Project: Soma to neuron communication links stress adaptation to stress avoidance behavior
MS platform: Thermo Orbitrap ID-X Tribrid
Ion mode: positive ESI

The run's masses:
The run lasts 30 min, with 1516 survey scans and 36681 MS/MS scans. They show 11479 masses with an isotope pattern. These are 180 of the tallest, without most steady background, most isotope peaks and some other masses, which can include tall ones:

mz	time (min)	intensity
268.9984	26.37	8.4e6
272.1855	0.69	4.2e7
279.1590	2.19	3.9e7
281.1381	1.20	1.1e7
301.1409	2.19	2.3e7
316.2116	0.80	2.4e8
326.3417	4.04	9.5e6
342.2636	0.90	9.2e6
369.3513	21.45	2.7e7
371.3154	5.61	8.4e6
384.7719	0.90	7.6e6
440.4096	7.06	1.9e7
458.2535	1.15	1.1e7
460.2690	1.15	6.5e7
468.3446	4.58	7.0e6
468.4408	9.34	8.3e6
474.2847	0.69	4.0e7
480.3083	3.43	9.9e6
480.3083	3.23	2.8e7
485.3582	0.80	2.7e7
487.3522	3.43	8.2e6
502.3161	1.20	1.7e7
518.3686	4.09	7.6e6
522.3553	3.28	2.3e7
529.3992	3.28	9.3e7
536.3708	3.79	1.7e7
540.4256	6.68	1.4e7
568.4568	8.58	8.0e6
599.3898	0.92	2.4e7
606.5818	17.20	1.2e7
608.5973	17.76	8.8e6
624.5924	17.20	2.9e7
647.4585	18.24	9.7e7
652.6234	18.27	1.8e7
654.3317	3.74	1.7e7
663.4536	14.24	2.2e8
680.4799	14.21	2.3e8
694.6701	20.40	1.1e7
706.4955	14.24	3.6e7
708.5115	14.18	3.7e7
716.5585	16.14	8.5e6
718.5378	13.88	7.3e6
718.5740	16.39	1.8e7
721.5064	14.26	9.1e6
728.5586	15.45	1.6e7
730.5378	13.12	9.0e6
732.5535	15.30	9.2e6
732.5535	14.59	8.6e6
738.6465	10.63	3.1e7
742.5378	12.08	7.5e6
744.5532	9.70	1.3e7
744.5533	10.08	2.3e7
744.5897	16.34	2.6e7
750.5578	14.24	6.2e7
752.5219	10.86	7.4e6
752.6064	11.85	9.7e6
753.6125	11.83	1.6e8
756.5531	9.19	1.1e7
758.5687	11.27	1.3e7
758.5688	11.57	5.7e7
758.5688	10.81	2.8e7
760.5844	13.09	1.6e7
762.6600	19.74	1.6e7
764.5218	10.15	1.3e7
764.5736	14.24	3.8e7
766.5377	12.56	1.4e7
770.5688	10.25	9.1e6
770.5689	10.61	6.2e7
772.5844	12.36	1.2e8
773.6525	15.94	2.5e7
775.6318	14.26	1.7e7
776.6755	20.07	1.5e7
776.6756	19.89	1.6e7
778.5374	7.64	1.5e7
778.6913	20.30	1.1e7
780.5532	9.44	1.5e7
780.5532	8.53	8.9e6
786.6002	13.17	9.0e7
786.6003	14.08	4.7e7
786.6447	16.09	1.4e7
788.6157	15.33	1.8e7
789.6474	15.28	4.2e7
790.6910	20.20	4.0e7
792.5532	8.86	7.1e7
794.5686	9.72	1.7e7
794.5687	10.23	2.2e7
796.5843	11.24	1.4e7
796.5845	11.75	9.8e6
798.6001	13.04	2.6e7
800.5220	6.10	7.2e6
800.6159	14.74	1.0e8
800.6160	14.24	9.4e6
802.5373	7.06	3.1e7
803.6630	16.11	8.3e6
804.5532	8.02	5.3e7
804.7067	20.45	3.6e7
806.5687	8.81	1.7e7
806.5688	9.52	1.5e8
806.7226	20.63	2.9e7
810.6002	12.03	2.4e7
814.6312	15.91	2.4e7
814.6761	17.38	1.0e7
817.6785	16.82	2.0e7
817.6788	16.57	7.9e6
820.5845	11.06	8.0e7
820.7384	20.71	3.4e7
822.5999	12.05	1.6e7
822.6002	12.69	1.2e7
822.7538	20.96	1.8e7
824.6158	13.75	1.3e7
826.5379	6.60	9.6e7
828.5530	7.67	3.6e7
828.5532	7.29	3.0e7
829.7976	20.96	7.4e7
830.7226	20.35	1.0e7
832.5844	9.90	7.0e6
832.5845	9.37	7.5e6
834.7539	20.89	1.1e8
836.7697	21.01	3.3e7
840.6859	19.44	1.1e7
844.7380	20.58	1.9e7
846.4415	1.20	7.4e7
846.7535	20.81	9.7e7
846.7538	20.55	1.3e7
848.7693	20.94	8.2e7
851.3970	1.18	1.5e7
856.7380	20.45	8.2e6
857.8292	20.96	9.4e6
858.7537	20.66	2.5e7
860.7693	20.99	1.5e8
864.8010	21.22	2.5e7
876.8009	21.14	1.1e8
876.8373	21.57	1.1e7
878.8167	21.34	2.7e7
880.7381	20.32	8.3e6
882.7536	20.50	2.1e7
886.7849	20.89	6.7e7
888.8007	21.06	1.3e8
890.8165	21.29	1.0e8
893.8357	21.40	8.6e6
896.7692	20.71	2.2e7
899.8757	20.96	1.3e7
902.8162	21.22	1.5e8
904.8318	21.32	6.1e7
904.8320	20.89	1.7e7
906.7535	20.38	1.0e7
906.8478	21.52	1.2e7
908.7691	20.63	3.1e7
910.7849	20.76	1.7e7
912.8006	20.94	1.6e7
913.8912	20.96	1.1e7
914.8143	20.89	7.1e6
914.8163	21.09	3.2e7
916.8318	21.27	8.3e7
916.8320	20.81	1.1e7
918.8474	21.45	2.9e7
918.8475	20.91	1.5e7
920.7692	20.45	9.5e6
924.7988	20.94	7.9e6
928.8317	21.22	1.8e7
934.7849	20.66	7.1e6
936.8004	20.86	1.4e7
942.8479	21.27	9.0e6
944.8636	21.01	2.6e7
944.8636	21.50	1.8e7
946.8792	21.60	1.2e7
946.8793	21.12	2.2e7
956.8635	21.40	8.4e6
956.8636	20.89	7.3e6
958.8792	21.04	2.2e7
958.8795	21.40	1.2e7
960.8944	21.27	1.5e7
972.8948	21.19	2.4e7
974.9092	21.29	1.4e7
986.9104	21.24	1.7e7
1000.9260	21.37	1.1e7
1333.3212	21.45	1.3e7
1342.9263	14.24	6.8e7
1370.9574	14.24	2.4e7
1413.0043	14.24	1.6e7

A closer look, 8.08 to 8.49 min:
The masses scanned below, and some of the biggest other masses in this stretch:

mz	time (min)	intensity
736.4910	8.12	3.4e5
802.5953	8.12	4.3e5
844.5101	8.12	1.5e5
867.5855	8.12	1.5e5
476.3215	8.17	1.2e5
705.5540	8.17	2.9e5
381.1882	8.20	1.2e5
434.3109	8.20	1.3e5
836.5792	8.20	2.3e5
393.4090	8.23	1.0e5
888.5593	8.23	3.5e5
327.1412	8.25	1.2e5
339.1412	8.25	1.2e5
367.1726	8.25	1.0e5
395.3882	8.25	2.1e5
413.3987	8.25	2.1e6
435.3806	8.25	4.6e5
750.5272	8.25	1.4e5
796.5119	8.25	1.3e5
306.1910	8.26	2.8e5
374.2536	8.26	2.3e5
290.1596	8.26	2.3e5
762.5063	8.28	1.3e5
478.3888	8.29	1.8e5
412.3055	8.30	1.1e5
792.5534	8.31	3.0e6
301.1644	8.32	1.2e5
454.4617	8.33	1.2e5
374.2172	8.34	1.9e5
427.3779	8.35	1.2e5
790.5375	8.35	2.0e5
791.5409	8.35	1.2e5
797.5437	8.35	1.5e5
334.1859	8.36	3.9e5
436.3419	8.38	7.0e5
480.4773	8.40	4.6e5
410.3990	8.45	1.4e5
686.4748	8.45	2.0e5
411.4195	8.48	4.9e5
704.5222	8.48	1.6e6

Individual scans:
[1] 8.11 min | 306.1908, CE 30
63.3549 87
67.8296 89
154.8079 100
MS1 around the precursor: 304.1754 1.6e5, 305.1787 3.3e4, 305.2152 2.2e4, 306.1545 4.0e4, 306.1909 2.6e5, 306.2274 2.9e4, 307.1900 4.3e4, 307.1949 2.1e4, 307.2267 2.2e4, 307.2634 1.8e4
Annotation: The ion is C14H28NO6+. This scan alone may not settle the call. Some main peaks are unassigned, so the spectrum may be mixed.

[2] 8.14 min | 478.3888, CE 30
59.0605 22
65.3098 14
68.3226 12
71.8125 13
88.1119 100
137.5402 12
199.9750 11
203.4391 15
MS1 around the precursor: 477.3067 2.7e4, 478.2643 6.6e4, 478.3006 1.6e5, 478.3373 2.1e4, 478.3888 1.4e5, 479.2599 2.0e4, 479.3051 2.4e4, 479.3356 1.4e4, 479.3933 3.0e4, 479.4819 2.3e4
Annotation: Tentative composition C29H52NO4+. Class: Steroids and steroid derivatives. The spectrum may be mixed.
Fragment ions: 88.1119 C5H14N+

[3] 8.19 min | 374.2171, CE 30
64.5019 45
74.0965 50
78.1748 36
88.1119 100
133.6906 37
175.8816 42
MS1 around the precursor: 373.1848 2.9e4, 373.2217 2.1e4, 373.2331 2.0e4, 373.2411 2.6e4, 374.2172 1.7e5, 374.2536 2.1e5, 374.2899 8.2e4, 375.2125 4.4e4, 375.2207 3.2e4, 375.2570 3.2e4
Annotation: Tentative composition C18H32NO7+. This scan alone may not settle the call. Some main peaks are unassigned, so the spectrum may be mixed. The spectrum may be mixed.

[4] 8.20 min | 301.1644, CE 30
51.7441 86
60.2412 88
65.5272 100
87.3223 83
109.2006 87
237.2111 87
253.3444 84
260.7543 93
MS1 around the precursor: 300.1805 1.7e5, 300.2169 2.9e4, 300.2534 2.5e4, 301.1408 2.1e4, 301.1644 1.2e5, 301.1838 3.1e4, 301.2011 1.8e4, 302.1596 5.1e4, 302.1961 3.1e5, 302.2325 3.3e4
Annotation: Tentative composition C15H25O6+. Another ion of the same compound would help confirm this. Some main peaks are unassigned, so the spectrum may be mixed.

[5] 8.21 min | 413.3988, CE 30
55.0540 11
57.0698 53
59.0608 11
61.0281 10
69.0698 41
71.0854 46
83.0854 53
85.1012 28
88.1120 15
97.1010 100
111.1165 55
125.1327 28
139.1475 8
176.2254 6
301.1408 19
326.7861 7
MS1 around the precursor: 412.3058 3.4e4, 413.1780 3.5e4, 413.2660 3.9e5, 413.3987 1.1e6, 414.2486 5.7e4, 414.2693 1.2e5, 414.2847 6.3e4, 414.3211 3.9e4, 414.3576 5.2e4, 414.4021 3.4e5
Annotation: Ion C26H53O3+, likely [M+H]+ of C26H52O3; structure open.
Fragment ions: 55.0540 C4H7+ | 57.0698 C4H9+ | 61.0281 C2H5O2+ | 69.0698 C5H9+ | 71.0854 C5H11+ | 83.0854 C6H11+ | 85.1012 C6H13+ | 97.1010 C7H13+ | 111.1165 C8H15+ | 125.1327 C9H17+ | 139.1475 C10H19+

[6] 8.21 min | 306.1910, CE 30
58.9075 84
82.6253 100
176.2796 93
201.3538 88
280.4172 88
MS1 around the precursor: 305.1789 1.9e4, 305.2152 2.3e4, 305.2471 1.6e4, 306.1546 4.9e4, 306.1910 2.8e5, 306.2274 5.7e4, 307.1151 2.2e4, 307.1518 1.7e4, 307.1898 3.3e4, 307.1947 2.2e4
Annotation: Tentative composition C14H28NO6+. This scan alone may not settle the call. Some main peaks are unassigned, so the spectrum may be mixed.

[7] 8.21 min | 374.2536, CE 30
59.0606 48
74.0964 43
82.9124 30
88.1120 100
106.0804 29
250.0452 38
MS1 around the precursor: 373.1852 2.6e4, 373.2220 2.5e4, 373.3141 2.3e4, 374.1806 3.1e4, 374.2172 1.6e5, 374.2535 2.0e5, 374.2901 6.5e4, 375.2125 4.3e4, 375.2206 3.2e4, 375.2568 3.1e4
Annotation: Tentative composition C19H36NO6+. This scan alone may not settle the call. Some main peaks are unassigned, so the spectrum may be mixed. The spectrum may be mixed.

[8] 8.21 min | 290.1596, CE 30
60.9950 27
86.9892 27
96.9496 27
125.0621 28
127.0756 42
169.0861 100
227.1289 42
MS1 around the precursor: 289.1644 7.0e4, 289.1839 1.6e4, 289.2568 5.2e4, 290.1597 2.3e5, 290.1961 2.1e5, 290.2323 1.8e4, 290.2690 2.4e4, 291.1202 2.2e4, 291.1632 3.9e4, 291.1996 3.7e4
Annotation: The ion is C13H24NO6+. This scan alone may not settle the call. The spectrum may be mixed.

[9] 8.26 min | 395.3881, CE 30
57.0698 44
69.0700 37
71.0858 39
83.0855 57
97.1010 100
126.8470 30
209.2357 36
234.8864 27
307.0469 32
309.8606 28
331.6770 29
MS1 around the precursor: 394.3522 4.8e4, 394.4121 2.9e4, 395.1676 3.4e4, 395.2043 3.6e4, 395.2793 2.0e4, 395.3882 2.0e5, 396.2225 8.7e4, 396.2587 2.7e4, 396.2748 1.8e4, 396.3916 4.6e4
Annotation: The ion is C26H51O2+.
Fragment ions: 57.0698 C4H9+ | 69.0700 C5H9+ | 71.0858 C5H11+ | 83.0855 C6H11+ | 97.1010 C7H13+

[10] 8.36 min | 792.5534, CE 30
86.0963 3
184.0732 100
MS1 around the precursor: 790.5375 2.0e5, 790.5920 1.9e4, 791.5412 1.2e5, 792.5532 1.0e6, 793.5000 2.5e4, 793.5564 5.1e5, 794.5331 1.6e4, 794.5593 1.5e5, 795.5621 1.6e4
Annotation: Tentative composition C45H79NO8P+.
Fragment ions: 184.0732 C5H15NO4P+

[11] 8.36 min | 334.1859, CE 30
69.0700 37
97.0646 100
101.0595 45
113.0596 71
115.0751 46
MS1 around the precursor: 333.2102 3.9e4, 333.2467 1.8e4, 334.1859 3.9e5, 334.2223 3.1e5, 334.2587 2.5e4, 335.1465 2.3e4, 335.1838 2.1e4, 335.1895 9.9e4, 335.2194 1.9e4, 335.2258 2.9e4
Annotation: The ion is C15H28NO7+.
Fragment ions: 69.0700 C5H9+ | 97.0646 C6H9O+ | 101.0595 C5H9O2+ | 113.0596 C6H9O2+ | 115.0751 C6H11O2+

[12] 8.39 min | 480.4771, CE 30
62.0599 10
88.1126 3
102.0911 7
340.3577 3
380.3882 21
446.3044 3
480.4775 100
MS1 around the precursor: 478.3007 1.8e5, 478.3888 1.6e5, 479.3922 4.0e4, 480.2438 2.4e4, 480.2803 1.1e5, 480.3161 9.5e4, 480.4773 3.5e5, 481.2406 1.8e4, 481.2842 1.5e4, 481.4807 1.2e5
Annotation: Tentative composition C31H62NO2+.
Fragment ions: 62.0599 C2H8NO+ | 88.1126 C5H14N+ | 102.0911 C5H12NO+ | 340.3577 C22H46NO+ | 380.3882 C25H50NO+ | 480.4775 precursor

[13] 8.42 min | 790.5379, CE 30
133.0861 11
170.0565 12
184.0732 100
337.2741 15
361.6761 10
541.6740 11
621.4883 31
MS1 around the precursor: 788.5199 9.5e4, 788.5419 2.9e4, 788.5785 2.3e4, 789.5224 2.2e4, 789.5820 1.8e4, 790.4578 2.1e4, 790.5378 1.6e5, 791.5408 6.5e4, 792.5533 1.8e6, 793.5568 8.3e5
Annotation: The ion is C45H77NO8P+. Class: Glycerophospholipids.
Fragment ions: 170.0565 C4H13NO4P+ | 184.0732 C5H15NO4P+ | 337.2741 C21H37O3+ | 621.4883 C41H65O4+

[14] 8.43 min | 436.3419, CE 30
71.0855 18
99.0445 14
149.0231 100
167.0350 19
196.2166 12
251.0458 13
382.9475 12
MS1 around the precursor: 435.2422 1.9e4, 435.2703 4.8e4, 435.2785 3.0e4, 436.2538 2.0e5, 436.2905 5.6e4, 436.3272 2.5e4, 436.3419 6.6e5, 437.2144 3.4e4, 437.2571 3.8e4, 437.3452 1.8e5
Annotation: Ion C26H46NO4+, likely [M+NH4]+ of C26H42O4; structure open. Class: Benzene and substituted derivatives.
Fragment ions: 71.0855 C5H11+ | 99.0445 C5H7O2+ | 149.0231 C8H5O3+
Structure candidates for C26H42O4 [M+NH4]+, most likely first: Dinonyl phthalate, CCCCCCCCCOC(=O)c1ccccc1C(=O)OCCCCCCCCC: 11% | Octyl decyl phthalate, CCCCCCCCCCOC(=O)c1ccccc1C(=O)OCCCCCCCC: 5% | 1-O-heptyl 2-O-undecyl benzene-1,2-dicarboxylate, CCCCCCCCCCCOC(=O)c1ccccc1C(=O)OCCCCCCC: 4% | bis(2-ethylheptyl) benzene-1,2-dicarboxylate, CCCCCC(CC)COC(=O)c1ccccc1C(=O)OCC(CC)CCCCC: 3% | none of these: 77%

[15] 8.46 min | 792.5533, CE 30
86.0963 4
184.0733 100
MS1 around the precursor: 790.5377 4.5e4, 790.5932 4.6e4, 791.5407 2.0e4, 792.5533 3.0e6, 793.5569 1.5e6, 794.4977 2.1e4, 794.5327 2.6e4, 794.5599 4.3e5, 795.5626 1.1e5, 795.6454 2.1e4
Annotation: Tentative composition C45H79NO8P+.
Fragment ions: 184.0733 C5H15NO4P+

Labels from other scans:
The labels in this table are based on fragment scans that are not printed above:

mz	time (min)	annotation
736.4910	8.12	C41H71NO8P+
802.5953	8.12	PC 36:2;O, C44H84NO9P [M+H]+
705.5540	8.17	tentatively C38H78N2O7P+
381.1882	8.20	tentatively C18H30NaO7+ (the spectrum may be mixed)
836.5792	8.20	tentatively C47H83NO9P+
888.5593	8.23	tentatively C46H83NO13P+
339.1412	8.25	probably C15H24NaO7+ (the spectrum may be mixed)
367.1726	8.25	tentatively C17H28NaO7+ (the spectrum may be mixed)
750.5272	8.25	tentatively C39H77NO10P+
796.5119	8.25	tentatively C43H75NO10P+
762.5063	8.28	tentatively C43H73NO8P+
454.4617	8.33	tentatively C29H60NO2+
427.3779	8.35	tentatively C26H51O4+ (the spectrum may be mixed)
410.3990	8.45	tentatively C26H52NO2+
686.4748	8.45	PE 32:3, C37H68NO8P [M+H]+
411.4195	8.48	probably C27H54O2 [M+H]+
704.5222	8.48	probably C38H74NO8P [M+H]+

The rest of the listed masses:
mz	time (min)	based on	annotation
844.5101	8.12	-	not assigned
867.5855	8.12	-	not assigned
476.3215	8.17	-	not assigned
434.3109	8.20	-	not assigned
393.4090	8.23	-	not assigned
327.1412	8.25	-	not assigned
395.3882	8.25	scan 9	C26H51O2+
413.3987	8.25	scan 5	probably C26H52O3 [M+H]+
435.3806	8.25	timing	probably [M+Na]+ of the molecule that gives 413.3987 (C26H52O3)
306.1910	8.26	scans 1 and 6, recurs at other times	probably C14H28NO6+ (the spectrum may be mixed) (perhaps background, or a peak's tail)
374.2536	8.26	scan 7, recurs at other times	tentatively C19H36NO6+ (the spectrum may be mixed) (perhaps background, or a peak's tail)
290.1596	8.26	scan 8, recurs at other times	probably C13H24NO6+ (the spectrum may be mixed) (perhaps background, or a peak's tail)
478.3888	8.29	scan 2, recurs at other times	tentatively C29H52NO4+ (the spectrum may be mixed) (perhaps background, or a peak's tail)
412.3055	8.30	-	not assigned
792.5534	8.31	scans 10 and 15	tentatively C45H79NO8P+
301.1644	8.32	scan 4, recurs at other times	tentatively C15H25O6+ (the spectrum may be mixed) (perhaps background, or a peak's tail)
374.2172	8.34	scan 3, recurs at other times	tentatively C18H32NO7+ (the spectrum may be mixed) (perhaps background, or a peak's tail)
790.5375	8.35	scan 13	C45H77NO8P+
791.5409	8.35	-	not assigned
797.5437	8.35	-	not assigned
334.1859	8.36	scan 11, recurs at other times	C15H28NO7+ (perhaps background, or a peak's tail)
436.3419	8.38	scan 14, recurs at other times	probably C26H42O4 [M+NH4]+ (perhaps background, or a peak's tail)
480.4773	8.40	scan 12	tentatively C31H62NO2+

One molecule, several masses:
- At 8.25 min, 2 masses probably come from one molecule, C26H52O3: 413.3987 [M+H]+ and 435.3806 [M+Na]+.